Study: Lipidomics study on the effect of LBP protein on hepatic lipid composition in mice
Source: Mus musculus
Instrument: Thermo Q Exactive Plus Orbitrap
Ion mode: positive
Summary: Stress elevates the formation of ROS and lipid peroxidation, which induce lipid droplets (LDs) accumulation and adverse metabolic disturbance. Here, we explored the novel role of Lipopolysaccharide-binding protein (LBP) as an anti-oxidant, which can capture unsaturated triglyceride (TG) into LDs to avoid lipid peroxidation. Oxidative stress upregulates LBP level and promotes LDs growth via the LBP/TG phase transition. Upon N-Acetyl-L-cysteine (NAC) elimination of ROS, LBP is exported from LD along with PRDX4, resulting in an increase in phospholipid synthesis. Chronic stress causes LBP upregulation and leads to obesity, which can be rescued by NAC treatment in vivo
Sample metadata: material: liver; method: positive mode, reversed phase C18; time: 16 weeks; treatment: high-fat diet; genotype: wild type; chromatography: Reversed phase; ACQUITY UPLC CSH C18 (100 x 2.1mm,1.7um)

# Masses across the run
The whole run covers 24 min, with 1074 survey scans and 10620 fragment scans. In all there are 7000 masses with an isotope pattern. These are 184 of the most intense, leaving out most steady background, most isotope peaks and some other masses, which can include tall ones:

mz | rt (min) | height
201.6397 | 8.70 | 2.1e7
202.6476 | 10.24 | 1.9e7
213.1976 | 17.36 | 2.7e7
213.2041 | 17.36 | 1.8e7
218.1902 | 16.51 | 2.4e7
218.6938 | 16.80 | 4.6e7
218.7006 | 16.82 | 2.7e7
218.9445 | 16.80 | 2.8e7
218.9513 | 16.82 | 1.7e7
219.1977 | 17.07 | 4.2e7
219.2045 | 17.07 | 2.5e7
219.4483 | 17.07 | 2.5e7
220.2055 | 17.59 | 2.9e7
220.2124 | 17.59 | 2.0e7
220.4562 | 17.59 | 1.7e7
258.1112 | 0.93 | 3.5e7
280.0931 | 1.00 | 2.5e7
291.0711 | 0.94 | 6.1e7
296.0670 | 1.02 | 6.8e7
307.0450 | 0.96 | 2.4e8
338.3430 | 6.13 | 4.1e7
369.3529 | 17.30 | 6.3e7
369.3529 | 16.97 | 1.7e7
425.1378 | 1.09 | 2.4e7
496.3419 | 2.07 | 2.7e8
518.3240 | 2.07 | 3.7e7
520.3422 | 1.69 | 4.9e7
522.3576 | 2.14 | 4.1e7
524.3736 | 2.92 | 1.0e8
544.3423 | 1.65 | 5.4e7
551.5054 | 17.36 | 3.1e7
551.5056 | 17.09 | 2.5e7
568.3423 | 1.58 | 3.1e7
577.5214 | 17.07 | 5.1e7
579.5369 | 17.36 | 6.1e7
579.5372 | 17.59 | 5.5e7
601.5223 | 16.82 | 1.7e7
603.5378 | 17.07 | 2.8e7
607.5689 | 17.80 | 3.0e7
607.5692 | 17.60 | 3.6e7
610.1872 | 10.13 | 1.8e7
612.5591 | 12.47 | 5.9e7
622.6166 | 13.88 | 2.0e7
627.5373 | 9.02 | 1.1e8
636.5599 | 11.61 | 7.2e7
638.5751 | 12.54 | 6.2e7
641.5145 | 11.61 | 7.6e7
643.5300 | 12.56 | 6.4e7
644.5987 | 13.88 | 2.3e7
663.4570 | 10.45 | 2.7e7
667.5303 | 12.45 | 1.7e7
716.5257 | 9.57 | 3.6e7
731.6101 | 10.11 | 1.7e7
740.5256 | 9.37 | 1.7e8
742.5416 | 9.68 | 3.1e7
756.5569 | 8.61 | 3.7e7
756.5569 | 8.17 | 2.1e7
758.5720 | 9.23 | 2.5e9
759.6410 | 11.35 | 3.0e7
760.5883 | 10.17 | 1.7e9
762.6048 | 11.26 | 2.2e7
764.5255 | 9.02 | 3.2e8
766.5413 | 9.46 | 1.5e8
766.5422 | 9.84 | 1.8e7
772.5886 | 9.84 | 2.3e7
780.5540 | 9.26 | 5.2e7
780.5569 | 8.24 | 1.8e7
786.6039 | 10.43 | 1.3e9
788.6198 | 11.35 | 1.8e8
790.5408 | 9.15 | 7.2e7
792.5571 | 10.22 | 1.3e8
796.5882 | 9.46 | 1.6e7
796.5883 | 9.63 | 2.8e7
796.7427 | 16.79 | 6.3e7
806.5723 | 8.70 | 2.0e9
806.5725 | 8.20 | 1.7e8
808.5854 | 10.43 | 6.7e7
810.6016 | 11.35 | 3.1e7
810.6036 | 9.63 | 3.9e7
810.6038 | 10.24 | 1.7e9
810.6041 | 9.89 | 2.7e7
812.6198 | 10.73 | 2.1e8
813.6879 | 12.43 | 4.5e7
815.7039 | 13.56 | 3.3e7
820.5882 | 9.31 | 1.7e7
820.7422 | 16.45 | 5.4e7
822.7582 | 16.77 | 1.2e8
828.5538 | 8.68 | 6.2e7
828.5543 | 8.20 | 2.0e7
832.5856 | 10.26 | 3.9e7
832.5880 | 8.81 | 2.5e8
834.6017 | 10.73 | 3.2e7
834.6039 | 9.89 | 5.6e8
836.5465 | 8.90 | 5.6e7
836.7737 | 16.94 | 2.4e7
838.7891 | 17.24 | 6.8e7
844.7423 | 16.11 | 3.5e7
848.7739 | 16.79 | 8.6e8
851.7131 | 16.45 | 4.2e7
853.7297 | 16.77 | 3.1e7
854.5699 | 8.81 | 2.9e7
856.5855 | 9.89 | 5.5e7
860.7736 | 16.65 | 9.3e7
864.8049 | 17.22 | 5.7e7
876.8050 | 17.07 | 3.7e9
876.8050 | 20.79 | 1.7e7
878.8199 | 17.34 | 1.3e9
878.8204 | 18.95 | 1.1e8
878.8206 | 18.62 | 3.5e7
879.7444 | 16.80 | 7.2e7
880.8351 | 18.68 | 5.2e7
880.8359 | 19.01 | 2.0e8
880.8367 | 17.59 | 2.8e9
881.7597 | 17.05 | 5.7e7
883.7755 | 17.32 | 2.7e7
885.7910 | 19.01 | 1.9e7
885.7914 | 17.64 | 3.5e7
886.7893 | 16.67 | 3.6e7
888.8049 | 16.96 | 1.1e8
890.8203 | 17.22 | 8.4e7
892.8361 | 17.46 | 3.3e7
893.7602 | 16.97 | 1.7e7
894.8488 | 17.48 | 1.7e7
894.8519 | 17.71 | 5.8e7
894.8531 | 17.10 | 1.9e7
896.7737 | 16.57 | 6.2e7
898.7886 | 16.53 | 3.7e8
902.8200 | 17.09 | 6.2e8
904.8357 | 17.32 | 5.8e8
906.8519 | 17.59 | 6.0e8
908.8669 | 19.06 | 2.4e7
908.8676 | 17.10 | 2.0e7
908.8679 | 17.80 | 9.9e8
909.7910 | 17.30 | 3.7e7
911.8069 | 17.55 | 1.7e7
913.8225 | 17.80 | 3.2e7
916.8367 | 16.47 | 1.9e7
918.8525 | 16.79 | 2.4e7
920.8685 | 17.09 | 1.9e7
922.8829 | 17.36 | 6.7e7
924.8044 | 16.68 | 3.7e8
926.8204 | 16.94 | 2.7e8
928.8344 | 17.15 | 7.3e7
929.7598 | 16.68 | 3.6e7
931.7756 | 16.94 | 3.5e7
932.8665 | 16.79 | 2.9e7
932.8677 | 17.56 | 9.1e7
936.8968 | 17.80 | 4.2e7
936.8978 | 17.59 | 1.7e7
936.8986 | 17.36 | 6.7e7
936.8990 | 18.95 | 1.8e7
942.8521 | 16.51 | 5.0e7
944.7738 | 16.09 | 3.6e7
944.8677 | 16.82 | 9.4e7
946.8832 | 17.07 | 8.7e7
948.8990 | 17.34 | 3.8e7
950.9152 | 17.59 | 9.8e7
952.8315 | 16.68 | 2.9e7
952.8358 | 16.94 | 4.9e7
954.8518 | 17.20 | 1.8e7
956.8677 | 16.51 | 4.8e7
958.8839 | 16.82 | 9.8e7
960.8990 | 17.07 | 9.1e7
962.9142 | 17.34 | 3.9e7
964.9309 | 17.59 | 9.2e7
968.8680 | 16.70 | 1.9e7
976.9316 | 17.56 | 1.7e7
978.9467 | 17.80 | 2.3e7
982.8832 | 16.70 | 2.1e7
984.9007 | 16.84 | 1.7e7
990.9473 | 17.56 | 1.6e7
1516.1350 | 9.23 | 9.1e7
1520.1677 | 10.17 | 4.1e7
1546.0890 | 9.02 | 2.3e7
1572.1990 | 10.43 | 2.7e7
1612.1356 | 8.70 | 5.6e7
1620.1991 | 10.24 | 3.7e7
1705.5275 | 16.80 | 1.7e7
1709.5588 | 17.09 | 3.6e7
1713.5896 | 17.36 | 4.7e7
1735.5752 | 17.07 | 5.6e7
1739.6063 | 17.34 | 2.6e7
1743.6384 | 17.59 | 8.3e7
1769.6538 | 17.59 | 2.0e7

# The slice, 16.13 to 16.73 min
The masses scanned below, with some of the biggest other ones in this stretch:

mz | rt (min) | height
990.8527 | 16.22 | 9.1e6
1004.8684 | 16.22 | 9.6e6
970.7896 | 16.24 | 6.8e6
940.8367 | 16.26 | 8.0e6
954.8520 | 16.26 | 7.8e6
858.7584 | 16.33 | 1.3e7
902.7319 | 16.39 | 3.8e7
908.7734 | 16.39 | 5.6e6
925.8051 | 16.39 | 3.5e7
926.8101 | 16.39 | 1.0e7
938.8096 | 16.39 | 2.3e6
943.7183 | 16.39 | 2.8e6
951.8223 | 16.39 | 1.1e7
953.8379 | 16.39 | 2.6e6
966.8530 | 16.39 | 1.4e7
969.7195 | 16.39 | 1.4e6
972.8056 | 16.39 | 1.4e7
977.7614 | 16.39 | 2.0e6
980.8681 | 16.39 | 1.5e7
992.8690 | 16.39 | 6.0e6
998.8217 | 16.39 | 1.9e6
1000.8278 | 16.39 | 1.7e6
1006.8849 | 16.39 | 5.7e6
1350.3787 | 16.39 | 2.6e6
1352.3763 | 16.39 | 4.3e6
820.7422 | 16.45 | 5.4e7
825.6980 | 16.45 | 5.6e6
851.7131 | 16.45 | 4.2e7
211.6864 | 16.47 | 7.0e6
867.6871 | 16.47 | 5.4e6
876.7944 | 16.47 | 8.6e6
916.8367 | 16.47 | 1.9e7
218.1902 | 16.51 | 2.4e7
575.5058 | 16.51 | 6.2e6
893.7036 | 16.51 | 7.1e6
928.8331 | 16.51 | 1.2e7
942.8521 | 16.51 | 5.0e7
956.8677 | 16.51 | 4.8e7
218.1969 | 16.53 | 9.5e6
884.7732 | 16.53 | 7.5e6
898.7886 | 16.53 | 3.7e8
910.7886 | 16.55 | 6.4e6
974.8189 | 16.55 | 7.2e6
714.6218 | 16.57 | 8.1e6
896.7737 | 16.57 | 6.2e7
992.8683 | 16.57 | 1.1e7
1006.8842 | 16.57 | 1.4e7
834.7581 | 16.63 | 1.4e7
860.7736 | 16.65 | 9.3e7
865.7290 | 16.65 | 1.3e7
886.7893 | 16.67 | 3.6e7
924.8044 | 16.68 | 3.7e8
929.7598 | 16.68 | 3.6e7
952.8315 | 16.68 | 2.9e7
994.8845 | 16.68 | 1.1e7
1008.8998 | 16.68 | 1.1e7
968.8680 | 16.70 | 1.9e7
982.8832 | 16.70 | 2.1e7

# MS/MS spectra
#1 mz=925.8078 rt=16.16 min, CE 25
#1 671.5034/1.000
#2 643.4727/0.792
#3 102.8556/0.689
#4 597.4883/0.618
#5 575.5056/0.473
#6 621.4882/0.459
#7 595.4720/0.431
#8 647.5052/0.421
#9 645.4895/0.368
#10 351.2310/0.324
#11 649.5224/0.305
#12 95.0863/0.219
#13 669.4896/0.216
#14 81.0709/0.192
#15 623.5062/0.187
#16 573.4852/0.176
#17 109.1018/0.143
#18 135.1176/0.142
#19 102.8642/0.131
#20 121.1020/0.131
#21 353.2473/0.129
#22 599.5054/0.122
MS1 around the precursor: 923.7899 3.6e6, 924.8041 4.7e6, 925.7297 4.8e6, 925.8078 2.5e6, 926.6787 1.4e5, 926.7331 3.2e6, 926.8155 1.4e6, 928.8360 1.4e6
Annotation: Tentative composition C59H106NO6+. What was isolated is the M+1 isotope of that ion. The spectrum may be mixed.

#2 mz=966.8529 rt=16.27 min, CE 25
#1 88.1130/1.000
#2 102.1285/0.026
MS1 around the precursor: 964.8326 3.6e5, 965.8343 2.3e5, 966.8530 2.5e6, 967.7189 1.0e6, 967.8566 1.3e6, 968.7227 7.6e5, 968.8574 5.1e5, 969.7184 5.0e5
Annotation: Tentative composition C62H112NO6+.

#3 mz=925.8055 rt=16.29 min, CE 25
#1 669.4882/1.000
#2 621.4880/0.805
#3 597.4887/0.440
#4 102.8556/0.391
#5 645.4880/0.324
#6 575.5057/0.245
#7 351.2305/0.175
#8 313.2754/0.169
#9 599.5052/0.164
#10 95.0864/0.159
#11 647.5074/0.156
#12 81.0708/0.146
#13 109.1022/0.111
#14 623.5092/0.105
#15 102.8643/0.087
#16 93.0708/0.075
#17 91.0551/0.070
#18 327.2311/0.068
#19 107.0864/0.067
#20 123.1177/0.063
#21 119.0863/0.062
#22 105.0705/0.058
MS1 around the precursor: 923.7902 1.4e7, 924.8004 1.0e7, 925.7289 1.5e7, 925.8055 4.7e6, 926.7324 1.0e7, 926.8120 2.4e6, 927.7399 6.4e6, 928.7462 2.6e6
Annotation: Tentative composition C59H106NO6+. What was isolated is the M+1 isotope of that ion. The spectrum may be mixed.

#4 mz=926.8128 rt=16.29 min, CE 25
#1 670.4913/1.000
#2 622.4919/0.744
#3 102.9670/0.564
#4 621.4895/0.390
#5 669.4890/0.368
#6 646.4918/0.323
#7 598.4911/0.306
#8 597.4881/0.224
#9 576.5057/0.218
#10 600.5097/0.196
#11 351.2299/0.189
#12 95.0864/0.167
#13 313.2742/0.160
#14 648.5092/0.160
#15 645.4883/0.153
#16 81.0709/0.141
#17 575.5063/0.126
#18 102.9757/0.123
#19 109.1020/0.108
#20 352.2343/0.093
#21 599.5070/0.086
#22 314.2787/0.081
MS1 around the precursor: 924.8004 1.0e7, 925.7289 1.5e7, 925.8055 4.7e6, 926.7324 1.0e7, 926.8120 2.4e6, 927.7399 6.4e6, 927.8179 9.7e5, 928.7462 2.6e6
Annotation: Tentative composition C59H106NO6+. What was isolated is the M+2 isotope of that ion. The spectrum may be mixed.

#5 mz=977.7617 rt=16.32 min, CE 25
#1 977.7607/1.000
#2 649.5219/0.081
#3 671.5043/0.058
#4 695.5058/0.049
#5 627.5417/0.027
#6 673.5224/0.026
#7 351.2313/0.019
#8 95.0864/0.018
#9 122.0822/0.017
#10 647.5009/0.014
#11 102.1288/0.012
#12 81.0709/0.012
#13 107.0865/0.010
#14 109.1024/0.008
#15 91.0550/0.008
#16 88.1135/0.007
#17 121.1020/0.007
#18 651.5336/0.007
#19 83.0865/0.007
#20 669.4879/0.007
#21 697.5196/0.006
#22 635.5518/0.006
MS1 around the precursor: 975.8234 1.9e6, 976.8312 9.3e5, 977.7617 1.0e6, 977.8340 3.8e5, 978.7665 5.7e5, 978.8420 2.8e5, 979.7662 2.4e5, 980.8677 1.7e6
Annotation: Tentative composition C63H102NaO6+.
Peak assignments:
  81.0709 = C6H9+
  83.0865 = C6H11+
  91.0550 = C7H7+
  95.0864 = C7H11+
  107.0865 = C8H11+
  109.1024 = C8H13+
  121.1020 = C9H13+
  351.2313 = C22H32NaO2+
  627.5417 = C41H71O4+
  649.5219 = C41H70NaO4+
  671.5043 = C43H68NaO4+
  695.5058 = C45H68NaO4+
  977.7607 = C63H102NaO6+ (precursor)

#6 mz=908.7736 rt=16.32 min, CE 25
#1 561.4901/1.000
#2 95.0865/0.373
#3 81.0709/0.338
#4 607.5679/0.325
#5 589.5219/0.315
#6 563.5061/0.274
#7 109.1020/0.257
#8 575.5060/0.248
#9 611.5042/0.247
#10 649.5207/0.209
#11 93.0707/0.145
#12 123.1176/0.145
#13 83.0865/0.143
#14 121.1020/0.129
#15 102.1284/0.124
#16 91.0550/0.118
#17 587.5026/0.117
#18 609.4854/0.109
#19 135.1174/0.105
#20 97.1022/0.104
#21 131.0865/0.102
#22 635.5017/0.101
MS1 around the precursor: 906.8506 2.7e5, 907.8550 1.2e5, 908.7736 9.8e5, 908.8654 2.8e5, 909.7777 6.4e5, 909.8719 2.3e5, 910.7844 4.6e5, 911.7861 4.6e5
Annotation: Composition C58H102NO6+; not identified further.
Peak assignments:
  81.0709 = C6H9+
  83.0865 = C6H11+
  91.0550 = C7H7+
  93.0707 = C7H9+
  95.0865 = C7H11+
  97.1022 = C7H13+
  109.1020 = C8H13+
  121.1020 = C9H13+
  123.1176 = C9H15+
  131.0865 = C10H11+
  135.1174 = C10H15+
  563.5061 = C36H67O4+
  589.5219 = C38H69O4+

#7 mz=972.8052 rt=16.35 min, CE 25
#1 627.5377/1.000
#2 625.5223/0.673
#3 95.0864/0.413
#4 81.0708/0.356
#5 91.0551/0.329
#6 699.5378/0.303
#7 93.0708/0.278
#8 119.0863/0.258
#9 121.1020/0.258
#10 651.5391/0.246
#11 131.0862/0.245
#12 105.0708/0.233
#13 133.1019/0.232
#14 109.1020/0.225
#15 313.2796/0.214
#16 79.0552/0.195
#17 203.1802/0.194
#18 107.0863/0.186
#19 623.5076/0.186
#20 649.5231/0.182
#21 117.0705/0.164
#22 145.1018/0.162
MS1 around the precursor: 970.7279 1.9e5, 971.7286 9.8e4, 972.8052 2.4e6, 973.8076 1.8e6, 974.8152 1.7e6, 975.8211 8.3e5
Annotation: Composition C63H106NO6+; not identified further. Class: Glycerolipids.
Peak assignments:
  79.0552 = C6H7+
  81.0708 = C6H9+
  91.0551 = C7H7+
  93.0708 = C7H9+
  95.0864 = C7H11+
  105.0708 = C8H9+
  107.0863 = C8H11+
  109.1020 = C8H13+
  117.0705 = C9H9+
  119.0863 = C9H11+
  121.1020 = C9H13+
  131.0862 = C10H11+
  133.1019 = C10H13+
  145.1018 = C11H13+
  203.1802 = C15H23+
  313.2796 = C22H35N+•
  623.5076 = C41H67O4+
  625.5223 = C41H69O4+
  627.5377 = C41H71O4+
  649.5231 = C43H69O4+
  651.5391 = C43H71O4+

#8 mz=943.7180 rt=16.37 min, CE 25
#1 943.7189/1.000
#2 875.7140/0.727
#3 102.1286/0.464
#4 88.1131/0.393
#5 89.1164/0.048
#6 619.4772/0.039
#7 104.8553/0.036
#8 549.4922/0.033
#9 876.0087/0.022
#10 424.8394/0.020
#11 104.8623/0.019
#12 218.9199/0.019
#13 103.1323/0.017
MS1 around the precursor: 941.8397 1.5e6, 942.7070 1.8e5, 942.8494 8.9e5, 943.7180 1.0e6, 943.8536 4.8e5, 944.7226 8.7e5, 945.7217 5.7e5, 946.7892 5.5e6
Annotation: Composition C59H100KO6+; not identified further. Another ion of the same compound would help confirm this.

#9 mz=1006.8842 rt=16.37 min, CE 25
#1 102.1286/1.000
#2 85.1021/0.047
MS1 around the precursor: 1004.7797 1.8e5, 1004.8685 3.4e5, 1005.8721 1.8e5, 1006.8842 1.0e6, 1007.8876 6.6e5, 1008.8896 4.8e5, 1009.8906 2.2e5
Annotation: Tentative composition C65H116NO6+.
Peak assignments:
  85.1021 = C6H13+

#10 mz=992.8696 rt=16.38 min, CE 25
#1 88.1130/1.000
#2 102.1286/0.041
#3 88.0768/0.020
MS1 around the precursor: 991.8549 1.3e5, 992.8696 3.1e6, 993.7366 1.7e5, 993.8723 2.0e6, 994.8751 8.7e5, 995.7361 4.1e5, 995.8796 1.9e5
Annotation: Tentative composition C64H114NO6+.

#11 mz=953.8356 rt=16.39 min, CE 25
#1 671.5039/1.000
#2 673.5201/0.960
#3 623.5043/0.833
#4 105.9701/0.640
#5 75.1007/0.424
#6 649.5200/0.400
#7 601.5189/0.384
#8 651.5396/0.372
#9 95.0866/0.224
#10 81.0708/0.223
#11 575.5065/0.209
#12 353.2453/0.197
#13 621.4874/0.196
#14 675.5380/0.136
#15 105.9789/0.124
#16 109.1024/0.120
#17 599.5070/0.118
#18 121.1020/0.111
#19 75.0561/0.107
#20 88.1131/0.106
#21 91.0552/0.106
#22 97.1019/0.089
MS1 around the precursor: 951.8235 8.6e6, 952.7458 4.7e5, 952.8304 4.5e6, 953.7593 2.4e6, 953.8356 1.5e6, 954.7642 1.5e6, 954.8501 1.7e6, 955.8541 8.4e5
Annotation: Fragments with one fitting formula: 121.1020 C9H13+, 109.1024 C8H13+, 97.1019 C7H13+, 95.0866 C7H11+, 91.0552 C7H7+, 88.1131 C5H14N+, 81.0708 C6H9+, 75.0561 C2H7N2O+. Formula: undetermined. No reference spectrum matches. The spectrum may be mixed.

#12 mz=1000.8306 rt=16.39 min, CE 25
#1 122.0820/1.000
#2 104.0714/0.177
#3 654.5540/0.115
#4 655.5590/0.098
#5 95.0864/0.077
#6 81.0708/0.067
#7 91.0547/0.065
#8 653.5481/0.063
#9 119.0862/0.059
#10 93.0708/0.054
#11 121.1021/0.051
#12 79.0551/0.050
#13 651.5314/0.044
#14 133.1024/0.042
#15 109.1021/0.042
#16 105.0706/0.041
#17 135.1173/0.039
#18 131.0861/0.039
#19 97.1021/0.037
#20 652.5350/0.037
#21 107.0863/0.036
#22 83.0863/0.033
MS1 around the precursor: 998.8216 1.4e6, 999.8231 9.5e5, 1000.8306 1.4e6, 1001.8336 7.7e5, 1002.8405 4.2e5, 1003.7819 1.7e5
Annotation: Tentative composition C63H111NNaO6+. Another ion of the same compound would help confirm this.
Peak assignments:
  79.0551 = C6H7+
  81.0708 = C6H9+
  91.0547 = C7H7+
  93.0708 = C7H9+
  95.0864 = C7H11+
  104.0714 = C4H10NO2+
  105.0706 = C8H9+
  109.1021 = C8H13+
  119.0862 = C9H11+
  121.1021 = C9H13+
  122.0820 = C4H12NO3+
  133.1024 = C10H13+

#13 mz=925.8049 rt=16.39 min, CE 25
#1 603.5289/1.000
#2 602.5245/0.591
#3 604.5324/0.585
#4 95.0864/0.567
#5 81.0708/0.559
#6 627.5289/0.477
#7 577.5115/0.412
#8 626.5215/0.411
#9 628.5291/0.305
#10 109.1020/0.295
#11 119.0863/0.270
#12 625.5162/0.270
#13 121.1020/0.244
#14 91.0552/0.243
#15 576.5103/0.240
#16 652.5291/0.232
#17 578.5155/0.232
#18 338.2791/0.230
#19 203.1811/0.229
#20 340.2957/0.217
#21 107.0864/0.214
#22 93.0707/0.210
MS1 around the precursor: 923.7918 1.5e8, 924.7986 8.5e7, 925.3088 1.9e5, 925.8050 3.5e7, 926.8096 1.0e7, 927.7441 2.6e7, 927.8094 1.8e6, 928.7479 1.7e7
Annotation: Composition C58H105N2O6+; not identified further. Another ion of the same compound would help confirm this.
Peak assignments:
  81.0708 = C6H9+
  91.0552 = C7H7+
  93.0707 = C7H9+
  95.0864 = C7H11+
  107.0864 = C8H11+
  109.1020 = C8H13+
  119.0863 = C9H11+
  121.1020 = C9H13+
  203.1811 = C15H23+
  577.5115 = C36H67NO4+•
  603.5289 = C38H69NO4+•
  626.5215 = C40H68NO4+
  627.5289 = C40H69NO4+•

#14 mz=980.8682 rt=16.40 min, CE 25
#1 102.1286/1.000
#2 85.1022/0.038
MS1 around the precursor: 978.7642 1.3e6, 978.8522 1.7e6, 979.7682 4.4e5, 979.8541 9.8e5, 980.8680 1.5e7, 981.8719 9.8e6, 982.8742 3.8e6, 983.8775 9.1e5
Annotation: Tentative composition C63H114NO6+.

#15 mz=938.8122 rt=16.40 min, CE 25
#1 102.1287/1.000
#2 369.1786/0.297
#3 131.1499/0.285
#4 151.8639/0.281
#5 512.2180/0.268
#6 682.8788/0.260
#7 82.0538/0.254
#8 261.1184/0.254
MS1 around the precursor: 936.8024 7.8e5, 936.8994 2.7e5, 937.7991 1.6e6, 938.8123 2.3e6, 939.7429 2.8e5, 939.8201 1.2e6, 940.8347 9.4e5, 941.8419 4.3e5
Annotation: Composition C60H106NO6+; not identified further. What was isolated is the M+2 isotope of that ion.

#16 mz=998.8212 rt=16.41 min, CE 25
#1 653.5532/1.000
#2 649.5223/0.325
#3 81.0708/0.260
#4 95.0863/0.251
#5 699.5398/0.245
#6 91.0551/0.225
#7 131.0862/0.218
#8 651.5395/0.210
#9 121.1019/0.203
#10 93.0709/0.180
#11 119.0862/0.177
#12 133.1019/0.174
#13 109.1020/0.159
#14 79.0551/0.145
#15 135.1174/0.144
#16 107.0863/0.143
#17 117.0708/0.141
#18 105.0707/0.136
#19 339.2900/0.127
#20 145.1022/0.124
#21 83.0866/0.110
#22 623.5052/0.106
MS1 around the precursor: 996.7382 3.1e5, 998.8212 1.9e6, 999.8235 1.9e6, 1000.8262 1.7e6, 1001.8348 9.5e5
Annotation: Lipid: TG 62:11 (C65H104O6, [M+NH4]+). Sum composition; the individual chains are not resolved.
Peak assignments:
  79.0551 = C6H7+
  81.0708 = C6H9+
  83.0866 = C6H11+
  91.0551 = C7H7+
  93.0709 = C7H9+
  95.0863 = C7H11+
  105.0707 = C8H9+
  107.0863 = C8H11+
  109.1020 = C8H13+
  117.0708 = C9H9+
  119.0862 = C9H11+
  121.1019 = C9H13+
  131.0862 = C10H11+
  133.1019 = C10H13+
  135.1174 = C10H15+
  145.1022 = C11H13+
  649.5223 = C43H69O4+
  651.5395 = C43H71O4+
  699.5398 = C47H71O4+

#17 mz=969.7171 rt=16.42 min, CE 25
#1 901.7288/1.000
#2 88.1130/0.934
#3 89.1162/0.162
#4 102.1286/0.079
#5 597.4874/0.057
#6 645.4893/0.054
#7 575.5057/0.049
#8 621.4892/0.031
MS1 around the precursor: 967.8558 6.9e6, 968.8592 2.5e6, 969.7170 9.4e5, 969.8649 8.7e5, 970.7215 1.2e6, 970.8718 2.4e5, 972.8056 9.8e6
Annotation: Fragments with one fitting formula: 102.1286 C6H16N+, 88.1130 C5H14N+. Formula: undetermined. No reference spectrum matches.

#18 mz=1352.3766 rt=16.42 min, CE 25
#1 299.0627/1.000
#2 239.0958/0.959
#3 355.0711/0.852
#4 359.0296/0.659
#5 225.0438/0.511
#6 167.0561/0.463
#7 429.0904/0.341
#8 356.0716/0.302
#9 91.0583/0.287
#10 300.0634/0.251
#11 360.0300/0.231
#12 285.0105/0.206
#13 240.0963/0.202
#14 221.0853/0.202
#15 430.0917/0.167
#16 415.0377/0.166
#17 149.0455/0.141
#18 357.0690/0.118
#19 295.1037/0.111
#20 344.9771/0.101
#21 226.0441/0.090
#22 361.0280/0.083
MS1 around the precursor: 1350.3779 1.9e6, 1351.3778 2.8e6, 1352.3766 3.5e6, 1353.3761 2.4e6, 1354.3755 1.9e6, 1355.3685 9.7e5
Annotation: Likely siloxane background ion.

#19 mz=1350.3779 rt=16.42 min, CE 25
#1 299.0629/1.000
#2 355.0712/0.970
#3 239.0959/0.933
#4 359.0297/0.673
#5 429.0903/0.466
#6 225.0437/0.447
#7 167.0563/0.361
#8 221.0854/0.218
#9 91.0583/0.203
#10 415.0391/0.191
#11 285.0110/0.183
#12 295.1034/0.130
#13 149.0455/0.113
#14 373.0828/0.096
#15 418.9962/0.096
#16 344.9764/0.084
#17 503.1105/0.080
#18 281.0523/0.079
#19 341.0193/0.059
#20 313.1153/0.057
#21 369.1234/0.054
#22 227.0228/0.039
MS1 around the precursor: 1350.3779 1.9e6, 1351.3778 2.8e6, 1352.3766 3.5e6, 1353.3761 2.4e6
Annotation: Likely siloxane background ion.

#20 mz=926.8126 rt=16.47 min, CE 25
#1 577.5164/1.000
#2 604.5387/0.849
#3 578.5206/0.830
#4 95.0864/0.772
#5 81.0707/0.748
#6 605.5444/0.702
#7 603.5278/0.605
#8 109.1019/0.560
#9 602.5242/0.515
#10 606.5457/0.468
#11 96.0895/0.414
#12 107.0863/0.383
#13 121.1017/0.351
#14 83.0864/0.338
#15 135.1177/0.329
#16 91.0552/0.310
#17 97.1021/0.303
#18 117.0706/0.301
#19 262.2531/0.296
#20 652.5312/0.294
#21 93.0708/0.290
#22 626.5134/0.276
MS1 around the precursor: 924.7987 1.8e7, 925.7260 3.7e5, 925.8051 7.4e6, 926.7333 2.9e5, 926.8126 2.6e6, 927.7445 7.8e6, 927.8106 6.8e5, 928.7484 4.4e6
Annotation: Composition C59H106NO6+; not identified further. What was isolated is the M+2 isotope of that ion.

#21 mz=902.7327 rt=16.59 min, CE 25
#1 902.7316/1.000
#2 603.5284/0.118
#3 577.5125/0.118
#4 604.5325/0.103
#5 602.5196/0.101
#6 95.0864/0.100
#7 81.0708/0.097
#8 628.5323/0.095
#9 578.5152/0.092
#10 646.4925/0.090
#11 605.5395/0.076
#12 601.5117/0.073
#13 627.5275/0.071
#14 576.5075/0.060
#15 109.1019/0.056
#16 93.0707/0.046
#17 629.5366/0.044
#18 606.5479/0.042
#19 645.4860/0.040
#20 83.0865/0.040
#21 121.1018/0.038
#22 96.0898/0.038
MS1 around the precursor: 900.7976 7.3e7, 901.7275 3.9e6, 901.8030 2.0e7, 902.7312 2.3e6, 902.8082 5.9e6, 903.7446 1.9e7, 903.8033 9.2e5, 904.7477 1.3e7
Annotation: Tentative composition C57H98NaO6+. What was isolated is the M+1 isotope of that ion. The spectrum may be mixed.

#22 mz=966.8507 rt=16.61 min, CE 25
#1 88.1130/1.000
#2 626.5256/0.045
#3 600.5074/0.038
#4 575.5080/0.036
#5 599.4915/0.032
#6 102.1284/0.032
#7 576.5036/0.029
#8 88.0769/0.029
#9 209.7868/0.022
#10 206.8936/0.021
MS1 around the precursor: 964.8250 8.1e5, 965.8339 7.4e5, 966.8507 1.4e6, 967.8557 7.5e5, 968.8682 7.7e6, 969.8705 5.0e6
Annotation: Tentative composition C60H113NNaO6+. Another ion of the same compound would help confirm this.
Peak assignments:
  88.1130 = C5H14N+

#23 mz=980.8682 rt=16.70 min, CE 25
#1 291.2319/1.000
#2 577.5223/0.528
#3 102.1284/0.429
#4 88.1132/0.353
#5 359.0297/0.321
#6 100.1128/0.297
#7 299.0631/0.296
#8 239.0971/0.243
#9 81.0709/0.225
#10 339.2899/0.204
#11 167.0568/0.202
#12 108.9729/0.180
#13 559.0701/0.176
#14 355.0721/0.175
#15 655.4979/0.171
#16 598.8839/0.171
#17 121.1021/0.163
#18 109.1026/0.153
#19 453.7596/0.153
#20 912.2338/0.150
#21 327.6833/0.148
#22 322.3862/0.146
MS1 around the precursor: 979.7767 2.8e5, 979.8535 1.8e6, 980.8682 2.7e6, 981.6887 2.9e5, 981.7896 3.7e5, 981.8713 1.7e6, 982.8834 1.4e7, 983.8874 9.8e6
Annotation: Tentative composition C63H114NO6+.

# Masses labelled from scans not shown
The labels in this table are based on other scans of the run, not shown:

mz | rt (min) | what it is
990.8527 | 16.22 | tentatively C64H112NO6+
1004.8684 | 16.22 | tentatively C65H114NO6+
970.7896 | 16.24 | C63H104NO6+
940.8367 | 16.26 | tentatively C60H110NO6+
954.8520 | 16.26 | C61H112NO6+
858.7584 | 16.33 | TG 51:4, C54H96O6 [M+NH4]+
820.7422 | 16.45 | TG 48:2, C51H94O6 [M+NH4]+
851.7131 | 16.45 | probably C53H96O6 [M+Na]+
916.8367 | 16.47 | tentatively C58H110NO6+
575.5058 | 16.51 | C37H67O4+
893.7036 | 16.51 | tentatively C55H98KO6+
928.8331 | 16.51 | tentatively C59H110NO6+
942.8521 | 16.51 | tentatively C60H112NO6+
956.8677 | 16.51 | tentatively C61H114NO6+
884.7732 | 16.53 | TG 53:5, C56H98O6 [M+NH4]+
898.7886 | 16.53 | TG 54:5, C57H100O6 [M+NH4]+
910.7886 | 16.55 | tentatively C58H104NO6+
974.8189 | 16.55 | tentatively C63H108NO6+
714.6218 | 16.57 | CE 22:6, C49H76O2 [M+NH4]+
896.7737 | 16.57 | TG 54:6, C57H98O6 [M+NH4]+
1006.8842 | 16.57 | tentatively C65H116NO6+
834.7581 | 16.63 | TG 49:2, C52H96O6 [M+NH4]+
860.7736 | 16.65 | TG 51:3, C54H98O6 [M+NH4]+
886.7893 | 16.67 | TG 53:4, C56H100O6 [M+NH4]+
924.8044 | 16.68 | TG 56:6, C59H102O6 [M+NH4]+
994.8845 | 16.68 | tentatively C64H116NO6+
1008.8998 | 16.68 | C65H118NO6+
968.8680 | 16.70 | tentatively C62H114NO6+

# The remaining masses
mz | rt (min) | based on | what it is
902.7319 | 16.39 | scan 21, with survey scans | probably an isotope peak of 901.7284
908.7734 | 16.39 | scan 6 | C58H102NO6+
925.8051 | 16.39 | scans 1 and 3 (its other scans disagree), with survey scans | probably an isotope peak of 922.7890
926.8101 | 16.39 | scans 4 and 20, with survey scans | probably an isotope peak of 922.7890
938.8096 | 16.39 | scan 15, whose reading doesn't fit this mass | no label
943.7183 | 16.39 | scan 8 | probably C59H100KO6+
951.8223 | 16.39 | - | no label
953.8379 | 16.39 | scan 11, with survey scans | probably an isotope peak of 951.8223
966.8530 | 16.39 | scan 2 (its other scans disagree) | tentatively C62H112NO6+
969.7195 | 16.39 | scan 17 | no label
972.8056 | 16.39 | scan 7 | C63H106NO6+
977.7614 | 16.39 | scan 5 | tentatively C63H102NaO6+
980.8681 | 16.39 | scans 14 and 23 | tentatively C63H114NO6+
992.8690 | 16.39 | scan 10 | tentatively C64H114NO6+
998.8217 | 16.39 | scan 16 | TG 62:11, C65H104O6 [M+NH4]+
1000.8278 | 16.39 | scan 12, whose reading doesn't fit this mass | no label
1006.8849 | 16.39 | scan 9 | tentatively C65H116NO6+
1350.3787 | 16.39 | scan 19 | probably a siloxane background ion
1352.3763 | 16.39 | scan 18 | probably a siloxane background ion
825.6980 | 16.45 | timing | probably [M+Na]+ of the molecule that gives 820.7422 (TG 48:2)
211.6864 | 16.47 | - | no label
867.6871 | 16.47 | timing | probably [M+K]+ of the molecule that gives 851.7131 (C53H96O6)
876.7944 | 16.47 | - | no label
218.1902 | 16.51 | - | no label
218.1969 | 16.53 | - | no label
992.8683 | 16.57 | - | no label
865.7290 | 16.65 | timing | probably [M+Na]+ of the molecule that gives 860.7736 (TG 51:3)
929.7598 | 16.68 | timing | probably [M+Na]+ of the molecule that gives 924.8044 (TG 56:6)
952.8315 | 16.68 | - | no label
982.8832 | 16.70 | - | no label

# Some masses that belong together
- At 16.45 min, 2 masses probably come from one molecule, TG 48:2 (C51H94O6): 820.7422 [M+NH4]+ and 825.6980 [M+Na]+.
- At 16.45 min, 2 masses probably come from one molecule, C53H96O6: 851.7131 [M+Na]+ and 867.6871 [M+K]+.
- At 16.65 min, 2 masses probably come from one molecule, TG 51:3 (C54H98O6): 860.7736 [M+NH4]+ and 865.7290 [M+Na]+.
- At 16.68 min, 2 masses probably come from one molecule, TG 56:6 (C59H102O6): 924.8044 [M+NH4]+ and 929.7598 [M+Na]+.